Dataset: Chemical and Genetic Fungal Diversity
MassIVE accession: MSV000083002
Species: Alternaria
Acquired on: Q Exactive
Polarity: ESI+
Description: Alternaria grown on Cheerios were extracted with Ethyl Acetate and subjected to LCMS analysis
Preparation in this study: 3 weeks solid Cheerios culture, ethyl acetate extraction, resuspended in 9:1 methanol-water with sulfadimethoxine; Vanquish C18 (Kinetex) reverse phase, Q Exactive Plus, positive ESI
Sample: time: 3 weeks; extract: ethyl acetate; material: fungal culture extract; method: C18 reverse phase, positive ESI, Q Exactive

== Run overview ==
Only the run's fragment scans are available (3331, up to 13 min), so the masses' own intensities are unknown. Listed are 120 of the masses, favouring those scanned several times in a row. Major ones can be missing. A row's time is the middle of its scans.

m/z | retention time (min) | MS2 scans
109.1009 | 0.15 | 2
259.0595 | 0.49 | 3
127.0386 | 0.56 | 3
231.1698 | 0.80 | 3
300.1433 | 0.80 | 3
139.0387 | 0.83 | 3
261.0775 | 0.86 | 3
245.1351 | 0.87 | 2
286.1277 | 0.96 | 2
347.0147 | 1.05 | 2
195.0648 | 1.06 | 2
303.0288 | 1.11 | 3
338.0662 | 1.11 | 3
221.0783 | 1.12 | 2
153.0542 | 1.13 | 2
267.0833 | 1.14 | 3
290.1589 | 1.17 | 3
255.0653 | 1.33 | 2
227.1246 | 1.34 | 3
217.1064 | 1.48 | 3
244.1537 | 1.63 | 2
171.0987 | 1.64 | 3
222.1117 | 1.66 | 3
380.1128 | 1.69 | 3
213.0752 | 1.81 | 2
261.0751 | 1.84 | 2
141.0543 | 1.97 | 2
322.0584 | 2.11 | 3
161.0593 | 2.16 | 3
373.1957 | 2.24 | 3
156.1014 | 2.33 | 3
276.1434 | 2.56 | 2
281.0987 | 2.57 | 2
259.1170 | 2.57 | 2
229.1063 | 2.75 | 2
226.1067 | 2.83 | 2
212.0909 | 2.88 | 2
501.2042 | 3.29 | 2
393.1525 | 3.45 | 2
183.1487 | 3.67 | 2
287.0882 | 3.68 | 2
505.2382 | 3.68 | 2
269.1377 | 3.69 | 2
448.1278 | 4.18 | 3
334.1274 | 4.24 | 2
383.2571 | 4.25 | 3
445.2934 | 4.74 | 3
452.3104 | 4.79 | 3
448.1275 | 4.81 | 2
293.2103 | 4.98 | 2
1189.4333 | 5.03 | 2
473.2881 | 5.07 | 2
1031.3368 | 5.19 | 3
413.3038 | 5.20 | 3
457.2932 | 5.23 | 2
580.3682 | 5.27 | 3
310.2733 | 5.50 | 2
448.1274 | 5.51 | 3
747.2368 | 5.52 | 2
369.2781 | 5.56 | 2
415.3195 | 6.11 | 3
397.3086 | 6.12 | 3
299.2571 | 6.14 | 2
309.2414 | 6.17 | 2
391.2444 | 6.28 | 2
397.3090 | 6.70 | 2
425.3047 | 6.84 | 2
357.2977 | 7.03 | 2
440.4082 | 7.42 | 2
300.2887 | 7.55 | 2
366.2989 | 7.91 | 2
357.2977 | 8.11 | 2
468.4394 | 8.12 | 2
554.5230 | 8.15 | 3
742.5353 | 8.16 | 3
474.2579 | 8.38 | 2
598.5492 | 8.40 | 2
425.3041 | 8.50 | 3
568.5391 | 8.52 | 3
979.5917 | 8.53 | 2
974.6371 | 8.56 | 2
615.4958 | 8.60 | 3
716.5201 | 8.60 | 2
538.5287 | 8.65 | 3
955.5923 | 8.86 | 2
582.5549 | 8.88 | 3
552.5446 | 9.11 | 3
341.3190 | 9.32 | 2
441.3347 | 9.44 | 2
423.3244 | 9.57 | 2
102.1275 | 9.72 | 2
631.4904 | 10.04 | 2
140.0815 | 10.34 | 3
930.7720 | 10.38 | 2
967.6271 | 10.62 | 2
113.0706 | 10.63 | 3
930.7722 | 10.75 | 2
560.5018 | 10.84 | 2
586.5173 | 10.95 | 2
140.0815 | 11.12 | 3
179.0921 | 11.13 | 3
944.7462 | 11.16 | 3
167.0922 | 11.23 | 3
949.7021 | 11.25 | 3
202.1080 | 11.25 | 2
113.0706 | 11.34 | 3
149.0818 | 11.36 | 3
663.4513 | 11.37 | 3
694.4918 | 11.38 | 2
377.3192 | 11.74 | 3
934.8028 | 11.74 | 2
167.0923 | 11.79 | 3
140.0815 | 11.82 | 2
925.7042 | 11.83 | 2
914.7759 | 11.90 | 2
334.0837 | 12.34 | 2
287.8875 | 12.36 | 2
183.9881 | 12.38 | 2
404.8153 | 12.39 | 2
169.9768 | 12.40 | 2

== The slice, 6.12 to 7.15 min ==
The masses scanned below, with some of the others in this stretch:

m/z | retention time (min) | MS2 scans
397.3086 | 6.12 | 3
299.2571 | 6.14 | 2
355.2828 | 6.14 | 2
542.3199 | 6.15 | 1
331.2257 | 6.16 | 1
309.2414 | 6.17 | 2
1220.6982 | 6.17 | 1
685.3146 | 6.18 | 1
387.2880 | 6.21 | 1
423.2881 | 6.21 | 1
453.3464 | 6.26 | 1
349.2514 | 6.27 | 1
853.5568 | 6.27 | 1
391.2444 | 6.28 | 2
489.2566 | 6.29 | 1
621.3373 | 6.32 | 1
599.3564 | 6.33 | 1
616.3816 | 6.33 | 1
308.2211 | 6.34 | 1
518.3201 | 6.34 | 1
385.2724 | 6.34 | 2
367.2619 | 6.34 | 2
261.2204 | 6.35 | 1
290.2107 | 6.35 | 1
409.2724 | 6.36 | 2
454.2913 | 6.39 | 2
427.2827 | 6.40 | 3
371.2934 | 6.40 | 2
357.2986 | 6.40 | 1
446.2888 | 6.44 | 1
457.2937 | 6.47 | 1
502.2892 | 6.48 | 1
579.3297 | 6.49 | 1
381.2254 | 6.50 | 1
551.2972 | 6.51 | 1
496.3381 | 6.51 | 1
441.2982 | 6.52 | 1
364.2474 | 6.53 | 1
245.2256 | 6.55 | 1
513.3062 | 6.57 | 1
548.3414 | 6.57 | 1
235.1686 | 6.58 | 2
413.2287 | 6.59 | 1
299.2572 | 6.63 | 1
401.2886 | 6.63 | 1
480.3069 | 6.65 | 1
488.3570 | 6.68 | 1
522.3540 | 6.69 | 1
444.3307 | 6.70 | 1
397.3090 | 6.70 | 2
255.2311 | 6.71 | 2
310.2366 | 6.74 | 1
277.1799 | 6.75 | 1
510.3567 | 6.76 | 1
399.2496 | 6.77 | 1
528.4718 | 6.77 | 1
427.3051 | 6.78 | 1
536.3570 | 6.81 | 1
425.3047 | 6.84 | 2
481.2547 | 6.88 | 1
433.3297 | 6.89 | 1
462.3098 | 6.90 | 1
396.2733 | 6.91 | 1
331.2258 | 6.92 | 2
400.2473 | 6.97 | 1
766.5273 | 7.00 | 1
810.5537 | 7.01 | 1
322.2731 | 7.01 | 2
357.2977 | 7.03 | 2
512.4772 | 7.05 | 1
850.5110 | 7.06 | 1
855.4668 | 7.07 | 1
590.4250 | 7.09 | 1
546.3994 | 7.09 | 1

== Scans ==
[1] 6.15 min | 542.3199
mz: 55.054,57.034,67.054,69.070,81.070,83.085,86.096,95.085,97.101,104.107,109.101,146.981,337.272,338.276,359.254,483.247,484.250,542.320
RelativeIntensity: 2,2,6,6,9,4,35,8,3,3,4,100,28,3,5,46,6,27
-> Likely formula C26H50NO7P ([M+Na]+, ion C26H50NNaO7P+). Class: Glycerophospholipids.
Fragment ions:
m/z 67.054 C5H7+
m/z 69.070 C5H9+
m/z 81.070 C6H9+
m/z 83.085 C6H11+
m/z 86.096 C5H12N+
m/z 95.085 C7H11+
m/z 146.981 C2H5NaO4P+
m/z 337.272 C21H37O3+
m/z 359.254 C21H36NaO3+
m/z 483.247 C23H41NaO7P+ (loss of C3H9N)
m/z 542.320 precursor

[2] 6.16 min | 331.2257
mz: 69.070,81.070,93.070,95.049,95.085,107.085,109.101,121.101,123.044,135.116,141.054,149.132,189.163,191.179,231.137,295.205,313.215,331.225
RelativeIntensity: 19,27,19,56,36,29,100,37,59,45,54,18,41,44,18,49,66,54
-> Composition C21H31O3+; not identified further. Class: Prenol lipids.
Fragment ions:
m/z 69.070 C5H9+
m/z 81.070 C6H9+
m/z 93.070 C7H9+
m/z 95.049 C6H7O+
m/z 95.085 C7H11+
m/z 107.085 C8H11+
m/z 109.101 C8H13+
m/z 123.044 C7H7O2+
m/z 135.116 C10H15+
m/z 141.054 C7H9O3+
m/z 149.132 C11H17+
m/z 189.163 C14H21+
m/z 191.179 C14H23+
m/z 231.137 C15H19O2+
m/z 295.205 C21H27O+ (loss of 2 H2O)
m/z 313.215 C21H29O2+ (loss of H2O)
m/z 331.225 precursor

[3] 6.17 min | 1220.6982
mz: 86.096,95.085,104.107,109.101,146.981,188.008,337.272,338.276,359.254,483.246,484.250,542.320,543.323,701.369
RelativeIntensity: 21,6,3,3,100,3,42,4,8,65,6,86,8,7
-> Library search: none. Formula: undetermined. Fragments with one fitting formula: 95.085 C7H11+, 86.096 C5H12N+. Often a marker: 86.096 (leucine or isoleucine immonium); isomers are possible.

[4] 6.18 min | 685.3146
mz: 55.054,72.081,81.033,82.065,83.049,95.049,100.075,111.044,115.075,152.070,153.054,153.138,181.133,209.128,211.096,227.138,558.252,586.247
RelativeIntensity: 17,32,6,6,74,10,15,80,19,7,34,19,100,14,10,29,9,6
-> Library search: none. Candidate ion formulas, none certain: C32H49N2O14+, score 0.12. Fragments with one fitting formula: 153.138 C9H17N2+, 153.054 C8H9O3+, 152.070 C8H10NO2+, 115.075 C6H11O2+, 111.044 C6H7O2+, 100.075 C5H10NO+, 95.049 C6H7O+, 83.049 C5H7O+, 82.065 C5H8N+, 81.033 C5H5O+, 72.081 C4H10N+, 55.054 C4H7+.

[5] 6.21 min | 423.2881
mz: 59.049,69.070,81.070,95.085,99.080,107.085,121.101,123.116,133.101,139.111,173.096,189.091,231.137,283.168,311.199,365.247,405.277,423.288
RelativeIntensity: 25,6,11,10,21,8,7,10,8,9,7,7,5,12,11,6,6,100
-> Best ion formula, uncertain: C28H39O3+.
Fragment ions:
m/z 59.049 C3H7O+
m/z 69.070 C5H9+
m/z 81.070 C6H9+
m/z 95.085 C7H11+
m/z 99.080 C6H11O+
m/z 107.085 C8H11+
m/z 123.116 C9H15+
m/z 133.101 C10H13+
m/z 139.111 C9H15O+
m/z 173.096 C12H13O+
m/z 189.091 C12H13O2+
m/z 231.137 C15H19O2+
m/z 283.168 C19H23O2+
m/z 311.199 C21H27O2+
m/z 365.247 C25H33O2+ (loss of C3H6O)
m/z 405.277 C28H37O2+ (loss of H2O)
m/z 423.288 precursor

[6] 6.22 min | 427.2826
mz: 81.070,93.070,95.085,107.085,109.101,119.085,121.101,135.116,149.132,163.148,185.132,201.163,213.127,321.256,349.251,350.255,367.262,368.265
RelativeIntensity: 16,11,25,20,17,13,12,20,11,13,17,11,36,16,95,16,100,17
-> Composition C27H39O4+; not identified further.
Fragment ions:
m/z 81.070 C6H9+
m/z 93.070 C7H9+
m/z 95.085 C7H11+
m/z 107.085 C8H11+
m/z 109.101 C8H13+
m/z 119.085 C9H11+
m/z 135.116 C10H15+
m/z 149.132 C11H17+
m/z 163.148 C12H19+
m/z 185.132 C14H17+
m/z 201.163 C15H21+
m/z 213.127 C15H17O+
m/z 321.256 C24H33+
m/z 349.251 C25H33O+ (loss of C2H6O3)
m/z 367.262 C25H35O2+ (loss of C2H4O2)

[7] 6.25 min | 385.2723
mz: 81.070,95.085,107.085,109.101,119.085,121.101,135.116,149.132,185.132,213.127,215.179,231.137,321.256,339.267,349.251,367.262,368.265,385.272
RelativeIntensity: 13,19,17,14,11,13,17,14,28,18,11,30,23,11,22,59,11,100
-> Composition C25H37O3+; not identified further.
Fragment ions:
m/z 81.070 C6H9+
m/z 95.085 C7H11+
m/z 107.085 C8H11+
m/z 109.101 C8H13+
m/z 119.085 C9H11+
m/z 135.116 C10H15+
m/z 149.132 C11H17+
m/z 185.132 C14H17+
m/z 213.127 C15H17O+
m/z 215.179 C16H23+
m/z 231.137 C15H19O2+
m/z 321.256 C24H33+ (loss of CH2O2 + H2O)
m/z 339.267 C24H35O+ (loss of CH2O2)
m/z 349.251 C25H33O+ (loss of 2 H2O)
m/z 367.262 C25H35O2+ (loss of H2O)
m/z 385.272 precursor

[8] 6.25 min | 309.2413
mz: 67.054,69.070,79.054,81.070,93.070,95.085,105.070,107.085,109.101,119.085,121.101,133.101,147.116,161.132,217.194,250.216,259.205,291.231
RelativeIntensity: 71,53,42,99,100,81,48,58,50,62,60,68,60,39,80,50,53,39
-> Composition C19H33O3+; not identified further.
Fragment ions:
m/z 67.054 C5H7+
m/z 69.070 C5H9+
m/z 79.054 C6H7+
m/z 81.070 C6H9+
m/z 93.070 C7H9+
m/z 95.085 C7H11+
m/z 105.070 C8H9+
m/z 107.085 C8H11+
m/z 109.101 C8H13+
m/z 119.085 C9H11+
m/z 133.101 C10H13+
m/z 147.116 C11H15+
m/z 161.132 C12H17+
m/z 217.194 C16H25+ (loss of C3H8O3)
m/z 259.205 C18H27O+
m/z 291.231 C19H31O2+ (loss of H2O)

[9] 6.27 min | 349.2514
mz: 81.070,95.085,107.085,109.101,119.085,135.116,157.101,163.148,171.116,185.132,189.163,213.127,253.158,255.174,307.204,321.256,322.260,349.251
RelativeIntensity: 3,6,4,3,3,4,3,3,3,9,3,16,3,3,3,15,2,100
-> Composition C25H33O+; not identified further.
Fragment ions:
m/z 81.070 C6H9+
m/z 95.085 C7H11+
m/z 107.085 C8H11+
m/z 109.101 C8H13+
m/z 119.085 C9H11+
m/z 135.116 C10H15+
m/z 157.101 C12H13+
m/z 163.148 C12H19+
m/z 171.116 C13H15+
m/z 185.132 C14H17+
m/z 189.163 C14H21+
m/z 213.127 C15H17O+
m/z 253.158 C18H21O+ (loss of C7H12)
m/z 255.174 C18H23O+ (loss of C7H10)
m/z 307.204 C22H27O+ (loss of C3H6)
m/z 321.256 C24H33+ (loss of CO)
m/z 349.251 precursor

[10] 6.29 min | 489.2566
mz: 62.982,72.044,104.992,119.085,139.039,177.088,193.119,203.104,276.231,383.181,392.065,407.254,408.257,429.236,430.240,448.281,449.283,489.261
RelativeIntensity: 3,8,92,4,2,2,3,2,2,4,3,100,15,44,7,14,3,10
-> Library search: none. Formula: undetermined. Neutral losses: C2H4O2 to 429.236. Fragments with one fitting formula: 72.044 C3H6NO+.

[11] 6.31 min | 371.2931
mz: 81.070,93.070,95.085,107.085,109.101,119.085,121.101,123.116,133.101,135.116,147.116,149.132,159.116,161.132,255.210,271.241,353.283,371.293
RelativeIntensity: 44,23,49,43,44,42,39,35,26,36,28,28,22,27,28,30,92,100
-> Level 3: related to the [M+H-H2O]+ ion of terpestacin, CC1=CCC2(C)C(=O)C(O)=C(C(C)CO)C2CC=C(C)C(O)CCC(C)=CCC1, with +H2 -O (-13.9793 Da). Ion formula C25H39O2+. Suggests a carbonyl reduced to CH2. The link is tentative.
Fragment ions:
m/z 81.070 C6H9+
m/z 93.070 C7H9+
m/z 95.085 C7H11+
m/z 107.085 C8H11+
m/z 109.101 C8H13+
m/z 119.085 C9H11+
m/z 123.116 C9H15+
m/z 133.101 C10H13+
m/z 135.116 C10H15+
m/z 147.116 C11H15+
m/z 149.132 C11H17+
m/z 159.116 C12H15+
m/z 161.132 C12H17+
m/z 353.283 C25H37O+ (loss of H2O)
m/z 371.293 precursor

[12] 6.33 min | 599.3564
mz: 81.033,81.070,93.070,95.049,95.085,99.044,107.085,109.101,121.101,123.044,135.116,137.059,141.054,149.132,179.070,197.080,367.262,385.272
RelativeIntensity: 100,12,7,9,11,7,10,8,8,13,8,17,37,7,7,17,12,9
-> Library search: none. Candidate ion formulas, none certain: C35H51O8+, score 0.81. The first would be C35H50O8 as [M+H]+. Under C35H51O8+: fragment formulas: 385.272 C25H37O3+, 367.262 C25H35O2+, 197.080 C10H13O4+, 179.070 C10H11O3+, 149.132 C11H17+, 141.054 C7H9O3+, 137.059 C8H9O2+, 135.116 C10H15+, 123.044 C7H7O2+, 109.101 C8H13+, 107.085 C8H11+, 99.044 C5H7O2+, 95.085 C7H11+, 95.049 C6H7O+, 93.070 C7H9+, 81.070 C6H9+, 81.033 C5H5O+.

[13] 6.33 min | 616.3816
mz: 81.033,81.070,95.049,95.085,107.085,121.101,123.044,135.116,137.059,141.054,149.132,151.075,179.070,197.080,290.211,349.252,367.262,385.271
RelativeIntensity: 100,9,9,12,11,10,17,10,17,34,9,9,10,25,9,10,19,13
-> Best ion formula, uncertain: C35H54NO8+.
Fragment ions:
m/z 81.033 C5H5O+
m/z 81.070 C6H9+
m/z 95.049 C6H7O+
m/z 95.085 C7H11+
m/z 107.085 C8H11+
m/z 123.044 C7H7O2+
m/z 135.116 C10H15+
m/z 137.059 C8H9O2+
m/z 141.054 C7H9O3+
m/z 149.132 C11H17+
m/z 151.075 C9H11O2+
m/z 179.070 C10H11O3+
m/z 197.080 C10H13O4+
m/z 290.211 C18H28NO2+
m/z 349.252 C25H33O+
m/z 367.262 C25H35O2+
m/z 385.271 C25H37O3+

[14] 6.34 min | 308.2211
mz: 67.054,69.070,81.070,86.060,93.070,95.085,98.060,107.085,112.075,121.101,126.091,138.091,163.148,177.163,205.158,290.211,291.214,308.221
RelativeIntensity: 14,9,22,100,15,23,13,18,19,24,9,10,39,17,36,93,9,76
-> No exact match. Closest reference: FA 14:2;O amide of homoserine lactone ([M+H]+ 324.2169), shifted by -15.9949 (-O). Ion C18H30NO3+, neutral C18H29NO3. The link is tentative.
Fragment ions:
m/z 67.054 C5H7+
m/z 69.070 C5H9+
m/z 81.070 C6H9+
m/z 86.060 C4H8NO+
m/z 93.070 C7H9+
m/z 95.085 C7H11+
m/z 98.060 C5H8NO+
m/z 107.085 C8H11+
m/z 163.148 C12H19+
m/z 177.163 C13H21+
m/z 205.158 C14H21O+
m/z 290.211 C18H28NO2+ (loss of H2O)
m/z 308.221 precursor

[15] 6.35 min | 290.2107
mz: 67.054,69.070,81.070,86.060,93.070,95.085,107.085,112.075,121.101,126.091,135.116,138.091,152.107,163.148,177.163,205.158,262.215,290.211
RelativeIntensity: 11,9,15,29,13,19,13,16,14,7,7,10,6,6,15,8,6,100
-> Comes out with scan 14, and together they fit one molecule, C18H29NO3, as [M+H]+ there and [M+H-H2O]+ here. The ion is then C18H28NO2+.
Fragment ions:
m/z 67.054 C5H7+
m/z 69.070 C5H9+
m/z 81.070 C6H9+
m/z 86.060 C4H8NO+
m/z 93.070 C7H9+
m/z 95.085 C7H11+
m/z 107.085 C8H11+
m/z 112.075 C6H10NO+
m/z 126.091 C7H12NO+
m/z 135.116 C10H15+
m/z 138.091 C8H12NO+
m/z 152.107 C9H14NO+
m/z 163.148 C12H19+
m/z 177.163 C13H21+
m/z 205.158 C14H21O+ (loss of C4H7NO)
m/z 262.215 C17H28NO+ (loss of CO)
m/z 290.211 precursor

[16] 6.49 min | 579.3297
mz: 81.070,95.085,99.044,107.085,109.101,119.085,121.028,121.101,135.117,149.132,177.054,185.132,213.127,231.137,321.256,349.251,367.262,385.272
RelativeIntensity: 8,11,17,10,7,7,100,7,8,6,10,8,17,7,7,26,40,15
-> Best ion formula, uncertain: C35H47O7+.
Fragment ions:
m/z 81.070 C6H9+
m/z 95.085 C7H11+
m/z 99.044 C5H7O2+
m/z 107.085 C8H11+
m/z 109.101 C8H13+
m/z 119.085 C9H11+
m/z 121.028 C7H5O2+
m/z 135.117 C10H15+
m/z 149.132 C11H17+
m/z 177.054 C10H9O3+
m/z 185.132 C14H17+
m/z 213.127 C15H17O+
m/z 231.137 C15H19O2+
m/z 321.256 C24H33+
m/z 349.251 C25H33O+
m/z 367.262 C25H35O2+
m/z 385.272 C25H37O3+

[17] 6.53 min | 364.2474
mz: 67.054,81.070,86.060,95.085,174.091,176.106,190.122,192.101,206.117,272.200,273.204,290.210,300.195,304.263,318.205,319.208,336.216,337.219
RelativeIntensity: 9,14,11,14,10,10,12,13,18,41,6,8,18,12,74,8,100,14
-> Composition C21H34NO4+; not identified further.
Fragment ions:
m/z 67.054 C5H7+
m/z 81.070 C6H9+
m/z 86.060 C4H8NO+
m/z 95.085 C7H11+
m/z 174.091 C11H12NO+
m/z 176.106 C11H14NO+
m/z 190.122 C12H16NO+
m/z 192.101 C11H14NO2+
m/z 206.117 C12H16NO2+
m/z 272.200 C18H26NO+ (loss of C3H8O3)
m/z 290.210 C18H28NO2+ (loss of C3H6O2)
m/z 300.195 C19H26NO2+
m/z 318.205 C19H28NO3+ (loss of C2H6O)
m/z 336.216 C19H30NO4+ (loss of C2H4)

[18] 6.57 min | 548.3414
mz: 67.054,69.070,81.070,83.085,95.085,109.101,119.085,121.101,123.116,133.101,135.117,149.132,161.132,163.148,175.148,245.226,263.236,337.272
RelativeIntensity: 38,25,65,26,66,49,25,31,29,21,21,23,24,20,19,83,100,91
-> Likely formula C27H46O10 ([M+NH4]+, ion C27H50NO10+). Class: Fatty Acyls.
Fragment ions:
m/z 67.054 C5H7+
m/z 69.070 C5H9+
m/z 81.070 C6H9+
m/z 83.085 C6H11+
m/z 95.085 C7H11+
m/z 109.101 C8H13+
m/z 119.085 C9H11+
m/z 123.116 C9H15+
m/z 133.101 C10H13+
m/z 135.117 C10H15+
m/z 149.132 C11H17+
m/z 161.132 C12H17+
m/z 163.148 C12H19+
m/z 175.148 C13H19+
m/z 245.226 C18H29+
m/z 263.236 C18H31O+
m/z 337.272 C21H37O3+

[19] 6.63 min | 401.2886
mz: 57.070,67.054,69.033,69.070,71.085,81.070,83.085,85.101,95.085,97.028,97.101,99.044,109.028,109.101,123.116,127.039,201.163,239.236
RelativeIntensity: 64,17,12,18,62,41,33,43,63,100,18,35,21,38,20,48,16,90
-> Composition C22H41O6+; not identified further.
Fragment ions:
m/z 57.070 C4H9+
m/z 67.054 C5H7+
m/z 69.033 C4H5O+
m/z 69.070 C5H9+
m/z 71.085 C5H11+
m/z 81.070 C6H9+
m/z 83.085 C6H11+
m/z 85.101 C6H13+
m/z 95.085 C7H11+
m/z 97.028 C5H5O2+
m/z 97.101 C7H13+
m/z 99.044 C5H7O2+
m/z 109.028 C6H5O2+
m/z 109.101 C8H13+
m/z 123.116 C9H15+
m/z 127.039 C6H7O3+
m/z 201.163 C15H21+
m/z 239.236 C16H31O+

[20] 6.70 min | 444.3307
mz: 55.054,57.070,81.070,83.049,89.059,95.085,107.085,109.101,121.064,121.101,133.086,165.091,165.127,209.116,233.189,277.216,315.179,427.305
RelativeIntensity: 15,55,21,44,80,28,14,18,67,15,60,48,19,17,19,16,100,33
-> [M+NH4]+ of C24H42O6; best candidate, uncertain: CC(C)(C)CC(C)(C)c1ccc(OCCOCCOCCOCCOCCO)cc1.
Possible structures for C24H42O6 [M+NH4]+ (probability):
CC(C)(C)CC(C)(C)c1ccc(OCCOCCOCCOCCOCCO)cc1, p=0.56
none of these, p=0.44
Fragment ions:
m/z 55.054 C4H7+
m/z 57.070 C4H9+
m/z 81.070 C6H9+
m/z 83.049 C5H7O+
m/z 95.085 C7H11+
m/z 107.085 C8H11+
m/z 109.101 C8H13+
m/z 121.064 C8H9O+
m/z 165.091 C10H13O2+
m/z 165.127 C11H17O+
m/z 209.116 C12H17O3+
m/z 233.189 C16H25O+
m/z 315.179 C16H27O6+
m/z 427.305 C24H43O6+ (loss of NH3)

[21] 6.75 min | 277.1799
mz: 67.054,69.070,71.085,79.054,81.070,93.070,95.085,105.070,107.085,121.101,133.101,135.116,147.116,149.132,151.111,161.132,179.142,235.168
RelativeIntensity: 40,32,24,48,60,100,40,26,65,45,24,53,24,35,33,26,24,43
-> Best ion formula, uncertain: C17H25O3+.
Fragment ions:
m/z 67.054 C5H7+
m/z 69.070 C5H9+
m/z 71.085 C5H11+
m/z 79.054 C6H7+
m/z 81.070 C6H9+
m/z 93.070 C7H9+
m/z 95.085 C7H11+
m/z 105.070 C8H9+
m/z 107.085 C8H11+
m/z 133.101 C10H13+
m/z 135.116 C10H15+
m/z 147.116 C11H15+
m/z 149.132 C11H17+
m/z 151.111 C10H15O+
m/z 161.132 C12H17+
m/z 179.142 C12H19O+ (loss of C5H6O2)
m/z 235.168 C15H23O2+ (loss of C2H2O)

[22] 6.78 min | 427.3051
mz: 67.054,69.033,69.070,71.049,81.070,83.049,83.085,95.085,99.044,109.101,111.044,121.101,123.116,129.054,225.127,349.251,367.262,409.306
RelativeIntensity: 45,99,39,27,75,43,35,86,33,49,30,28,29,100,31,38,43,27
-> Elutes with scan 20, and together they fit one molecule, C24H42O6, as [M+NH4]+ there and [M+H]+ here. The ion is then C24H43O6+.
Possible structures for C24H42O6 [M+H]+ (probability):
CCCCCC=CCC=CCCCCCCCC(=O)OCC(O)C1OCC(O)C1O, p=0.19
CCCCCC=CCC=CCCCCCCCC(=O)OC(CO)C1OCC(O)C1O, p=0.04
CCCCCCC(O)CC=CCCCCCCCC(=O)OC1COC2C(O)COC12, p=0.04
none of these, p=0.73
Fragment ions:
m/z 67.054 C5H7+
m/z 69.033 C4H5O+
m/z 69.070 C5H9+
m/z 71.049 C4H7O+
m/z 81.070 C6H9+
m/z 83.049 C5H7O+
m/z 83.085 C6H11+
m/z 95.085 C7H11+
m/z 99.044 C5H7O2+
m/z 109.101 C8H13+
m/z 111.044 C6H7O2+
m/z 123.116 C9H15+
m/z 129.054 C6H9O3+
m/z 225.127 C16H17O+

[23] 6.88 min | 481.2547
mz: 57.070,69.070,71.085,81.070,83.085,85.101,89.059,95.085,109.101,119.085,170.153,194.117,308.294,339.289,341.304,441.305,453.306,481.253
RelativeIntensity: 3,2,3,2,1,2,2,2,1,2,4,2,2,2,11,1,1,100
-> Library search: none. Formula: undetermined. Fragments with one fitting formula: 170.153 C10H20NO+, 119.085 C9H11+, 109.101 C8H13+, 95.085 C7H11+, 89.059 C4H9O2+, 85.101 C6H13+, 83.085 C6H11+, 81.070 C6H9+, 71.085 C5H11+, 69.070 C5H9+, 57.070 C4H9+. Often a marker: 89.059 (polyethylene glycol unit); isomers are possible.

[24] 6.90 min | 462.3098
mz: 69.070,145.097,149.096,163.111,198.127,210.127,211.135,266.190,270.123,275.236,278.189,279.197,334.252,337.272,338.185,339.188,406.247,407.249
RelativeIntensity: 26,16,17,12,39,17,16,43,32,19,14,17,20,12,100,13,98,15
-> [M+H]+ of C29H39N3O2. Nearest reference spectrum echinulin, C(C=C(C)C)c1cc(CC=C(C)C)cc2c(CC3NC(=O)C(C)NC3=O)c(C(C)(C)C=C)[nH]c12; the fit is partial, so an isomer is as likely. Compound class: Organic acids and derivatives / Carboxylic acids and derivatives.
Fragment ions:
m/z 198.127 C14H16N+
m/z 210.127 C15H16N+
m/z 211.135 C15H17N+•
m/z 266.190 C19H24N+
m/z 270.123 C15H16N3O2+
m/z 278.189 C20H24N+
m/z 279.197 C20H25N+•
m/z 334.252 C24H32N+
m/z 338.185 C20H24N3O2+
m/z 406.247 C25H32N3O2+ (loss of C4H8)

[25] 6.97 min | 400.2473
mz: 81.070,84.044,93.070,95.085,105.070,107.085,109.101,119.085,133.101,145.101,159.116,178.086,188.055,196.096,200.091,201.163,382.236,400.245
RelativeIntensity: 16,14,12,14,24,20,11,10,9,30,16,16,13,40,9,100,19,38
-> [M+H]+ of C24H33NO4. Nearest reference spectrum Altersetin, CC=CC=CC1C=CC2CC(C)CCC2C1(C)C(O)=C1C(=O)C(C(C)O)N=C1O; the fit is partial, so an isomer is as likely. Ambiguous: CC=CC=CC1C=CC2CC(C)CCC2C1(C)C(=O)c1c(O)[nH]c(C(C)O)c1O fits too. (Organoheterocyclic compounds / Pyrrolines).
Fragment ions:
m/z 81.070 C6H9+
m/z 84.044 C4H6NO+
m/z 93.070 C7H9+
m/z 95.085 C7H11+
m/z 105.070 C8H9+
m/z 107.085 C8H11+
m/z 109.101 C8H13+
m/z 119.085 C9H11+
m/z 133.101 C10H13+
m/z 145.101 C11H13+
m/z 159.116 C12H15+
m/z 178.086 C10H12NO2+
m/z 196.096 C10H14NO3+
m/z 201.163 C15H21+
m/z 382.236 C24H32NO3+ (loss of H2O)
m/z 400.245 precursor

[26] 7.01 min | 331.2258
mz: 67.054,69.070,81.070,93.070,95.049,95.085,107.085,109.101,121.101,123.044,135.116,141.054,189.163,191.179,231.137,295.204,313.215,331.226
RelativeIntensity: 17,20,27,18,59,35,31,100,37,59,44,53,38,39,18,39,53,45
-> Composition C21H31O3+; not identified further. Class: Prenol lipids.
Fragment ions:
m/z 67.054 C5H7+
m/z 69.070 C5H9+
m/z 81.070 C6H9+
m/z 93.070 C7H9+
m/z 95.049 C6H7O+
m/z 95.085 C7H11+
m/z 107.085 C8H11+
m/z 109.101 C8H13+
m/z 123.044 C7H7O2+
m/z 135.116 C10H15+
m/z 141.054 C7H9O3+
m/z 189.163 C14H21+
m/z 191.179 C14H23+
m/z 231.137 C15H19O2+
m/z 295.204 C21H27O+ (loss of 2 H2O)
m/z 313.215 C21H29O2+ (loss of H2O)
m/z 331.226 precursor

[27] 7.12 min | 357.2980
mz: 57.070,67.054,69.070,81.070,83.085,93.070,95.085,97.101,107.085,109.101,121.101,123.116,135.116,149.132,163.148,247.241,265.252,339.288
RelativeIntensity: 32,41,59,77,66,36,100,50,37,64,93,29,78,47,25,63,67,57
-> Lipid MG 18:1 (C21H40O4, [M+H]+); chains and positions are not fixed.
Fragment ions:
m/z 57.070 C4H9+
m/z 67.054 C5H7+
m/z 69.070 C5H9+
m/z 81.070 C6H9+
m/z 83.085 C6H11+
m/z 93.070 C7H9+
m/z 95.085 C7H11+
m/z 97.101 C7H13+
m/z 107.085 C8H11+
m/z 109.101 C8H13+
m/z 123.116 C9H15+
m/z 135.116 C10H15+
m/z 149.132 C11H17+
m/z 163.148 C12H19+
m/z 247.241 C18H31+
m/z 265.252 C18H33O+ (loss of C3H8O3)
m/z 339.288 C21H39O3+ (loss of H2O)

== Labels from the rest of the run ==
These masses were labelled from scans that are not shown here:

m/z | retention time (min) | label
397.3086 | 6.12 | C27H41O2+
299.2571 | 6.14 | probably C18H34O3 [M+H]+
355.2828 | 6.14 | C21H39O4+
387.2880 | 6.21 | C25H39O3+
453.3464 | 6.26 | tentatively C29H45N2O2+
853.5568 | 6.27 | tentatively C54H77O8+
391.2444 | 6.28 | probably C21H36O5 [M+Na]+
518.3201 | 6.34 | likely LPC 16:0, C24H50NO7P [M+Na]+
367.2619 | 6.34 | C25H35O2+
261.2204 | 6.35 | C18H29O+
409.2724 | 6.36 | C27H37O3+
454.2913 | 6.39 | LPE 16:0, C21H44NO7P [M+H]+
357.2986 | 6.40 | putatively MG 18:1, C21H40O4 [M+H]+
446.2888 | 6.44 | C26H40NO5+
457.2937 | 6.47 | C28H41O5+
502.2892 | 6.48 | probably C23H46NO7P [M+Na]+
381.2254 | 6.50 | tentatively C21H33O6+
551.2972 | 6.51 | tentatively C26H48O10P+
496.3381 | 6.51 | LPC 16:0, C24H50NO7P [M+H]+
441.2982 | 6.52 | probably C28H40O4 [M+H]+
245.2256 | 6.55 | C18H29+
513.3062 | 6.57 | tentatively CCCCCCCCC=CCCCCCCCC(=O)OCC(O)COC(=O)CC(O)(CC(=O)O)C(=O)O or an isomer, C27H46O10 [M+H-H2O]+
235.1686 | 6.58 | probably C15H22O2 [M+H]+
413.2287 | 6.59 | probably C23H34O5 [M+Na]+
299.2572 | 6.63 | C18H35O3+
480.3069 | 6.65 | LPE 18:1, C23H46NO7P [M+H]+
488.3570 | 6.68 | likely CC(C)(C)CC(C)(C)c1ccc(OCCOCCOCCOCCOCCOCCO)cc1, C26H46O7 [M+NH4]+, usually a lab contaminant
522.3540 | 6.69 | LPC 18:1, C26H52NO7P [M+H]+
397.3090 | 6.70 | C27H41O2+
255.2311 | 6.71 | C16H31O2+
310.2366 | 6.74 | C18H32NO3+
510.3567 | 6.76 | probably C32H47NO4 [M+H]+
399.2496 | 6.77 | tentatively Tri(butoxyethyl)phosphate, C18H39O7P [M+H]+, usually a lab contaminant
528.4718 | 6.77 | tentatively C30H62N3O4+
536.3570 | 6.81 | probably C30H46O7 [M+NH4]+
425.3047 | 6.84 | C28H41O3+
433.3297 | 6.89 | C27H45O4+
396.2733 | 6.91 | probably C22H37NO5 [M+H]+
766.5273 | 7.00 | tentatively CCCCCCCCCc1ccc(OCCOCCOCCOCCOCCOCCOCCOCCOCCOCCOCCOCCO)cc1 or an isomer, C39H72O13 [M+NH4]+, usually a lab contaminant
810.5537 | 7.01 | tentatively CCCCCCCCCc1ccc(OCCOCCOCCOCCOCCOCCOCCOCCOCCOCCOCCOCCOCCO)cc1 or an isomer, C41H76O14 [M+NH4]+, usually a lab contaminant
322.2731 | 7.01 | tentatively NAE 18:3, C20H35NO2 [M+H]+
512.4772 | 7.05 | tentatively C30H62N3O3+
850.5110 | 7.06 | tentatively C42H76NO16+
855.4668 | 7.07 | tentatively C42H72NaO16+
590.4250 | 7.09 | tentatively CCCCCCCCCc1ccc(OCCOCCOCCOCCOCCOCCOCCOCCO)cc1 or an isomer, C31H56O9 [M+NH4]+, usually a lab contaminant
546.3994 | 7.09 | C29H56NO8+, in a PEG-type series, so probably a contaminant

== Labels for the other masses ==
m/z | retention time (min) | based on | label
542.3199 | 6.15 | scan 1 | probably C26H50NO7P [M+Na]+
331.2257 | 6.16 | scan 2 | C21H31O3+
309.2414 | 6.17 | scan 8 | C19H33O3+
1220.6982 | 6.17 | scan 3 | unknown
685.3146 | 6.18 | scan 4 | unknown
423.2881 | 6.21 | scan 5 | tentatively C28H39O3+
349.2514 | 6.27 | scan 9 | C25H33O+
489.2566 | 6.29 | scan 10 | unknown
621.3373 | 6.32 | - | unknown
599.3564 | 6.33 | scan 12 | unknown
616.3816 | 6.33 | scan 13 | tentatively C35H54NO8+
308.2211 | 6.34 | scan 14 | probably C18H29NO3 [M+H]+
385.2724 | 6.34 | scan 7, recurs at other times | C25H37O3+ (perhaps background, or a peak's tail)
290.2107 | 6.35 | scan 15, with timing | probably [M+H-H2O]+ of the molecule that gives 308.2211 (C18H29NO3)
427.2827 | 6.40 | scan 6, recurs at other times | C27H39O4+ (perhaps background, or a peak's tail)
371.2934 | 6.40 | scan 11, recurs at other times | C25H39O2+ (perhaps background, or a peak's tail)
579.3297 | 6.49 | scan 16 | tentatively C35H47O7+
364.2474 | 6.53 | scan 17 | C21H34NO4+
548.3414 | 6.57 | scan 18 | probably C27H46O10 [M+NH4]+
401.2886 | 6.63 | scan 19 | C22H41O6+
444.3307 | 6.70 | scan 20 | tentatively CC(C)(C)CC(C)(C)c1ccc(OCCOCCOCCOCCOCCO)cc1, C24H42O6 [M+NH4]+, usually a lab contaminant
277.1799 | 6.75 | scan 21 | tentatively C17H25O3+
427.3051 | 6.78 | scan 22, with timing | probably [M+H]+ of the molecule that gives 444.3307 (tentatively CC(C)(C)CC(C)(C)c1ccc(OCCOCCOCCOCCOCCO)cc1), usually a lab contaminant
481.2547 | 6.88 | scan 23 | unknown
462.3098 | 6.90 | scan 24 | tentatively echinulin or an isomer, C29H39N3O2 [M+H]+
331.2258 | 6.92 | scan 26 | C21H31O3+
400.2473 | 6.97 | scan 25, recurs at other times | tentatively Altersetin or an isomer, C24H33NO4 [M+H]+ (perhaps background, or a peak's tail)
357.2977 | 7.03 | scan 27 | MG 18:1, C21H40O4 [M+H]+

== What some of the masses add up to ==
- At 6.34 min, 2 masses probably come from one molecule, C18H29NO3: 308.2211 [M+H]+ and 290.2107 [M+H-H2O]+.
- At 6.70 min, 2 masses probably come from one molecule, tentatively CC(C)(C)CC(C)(C)c1ccc(OCCOCCOCCOCCOCCO)cc1 (C24H42O6), usually a lab contaminant: 444.3307 [M+NH4]+ and 427.3051 [M+H]+.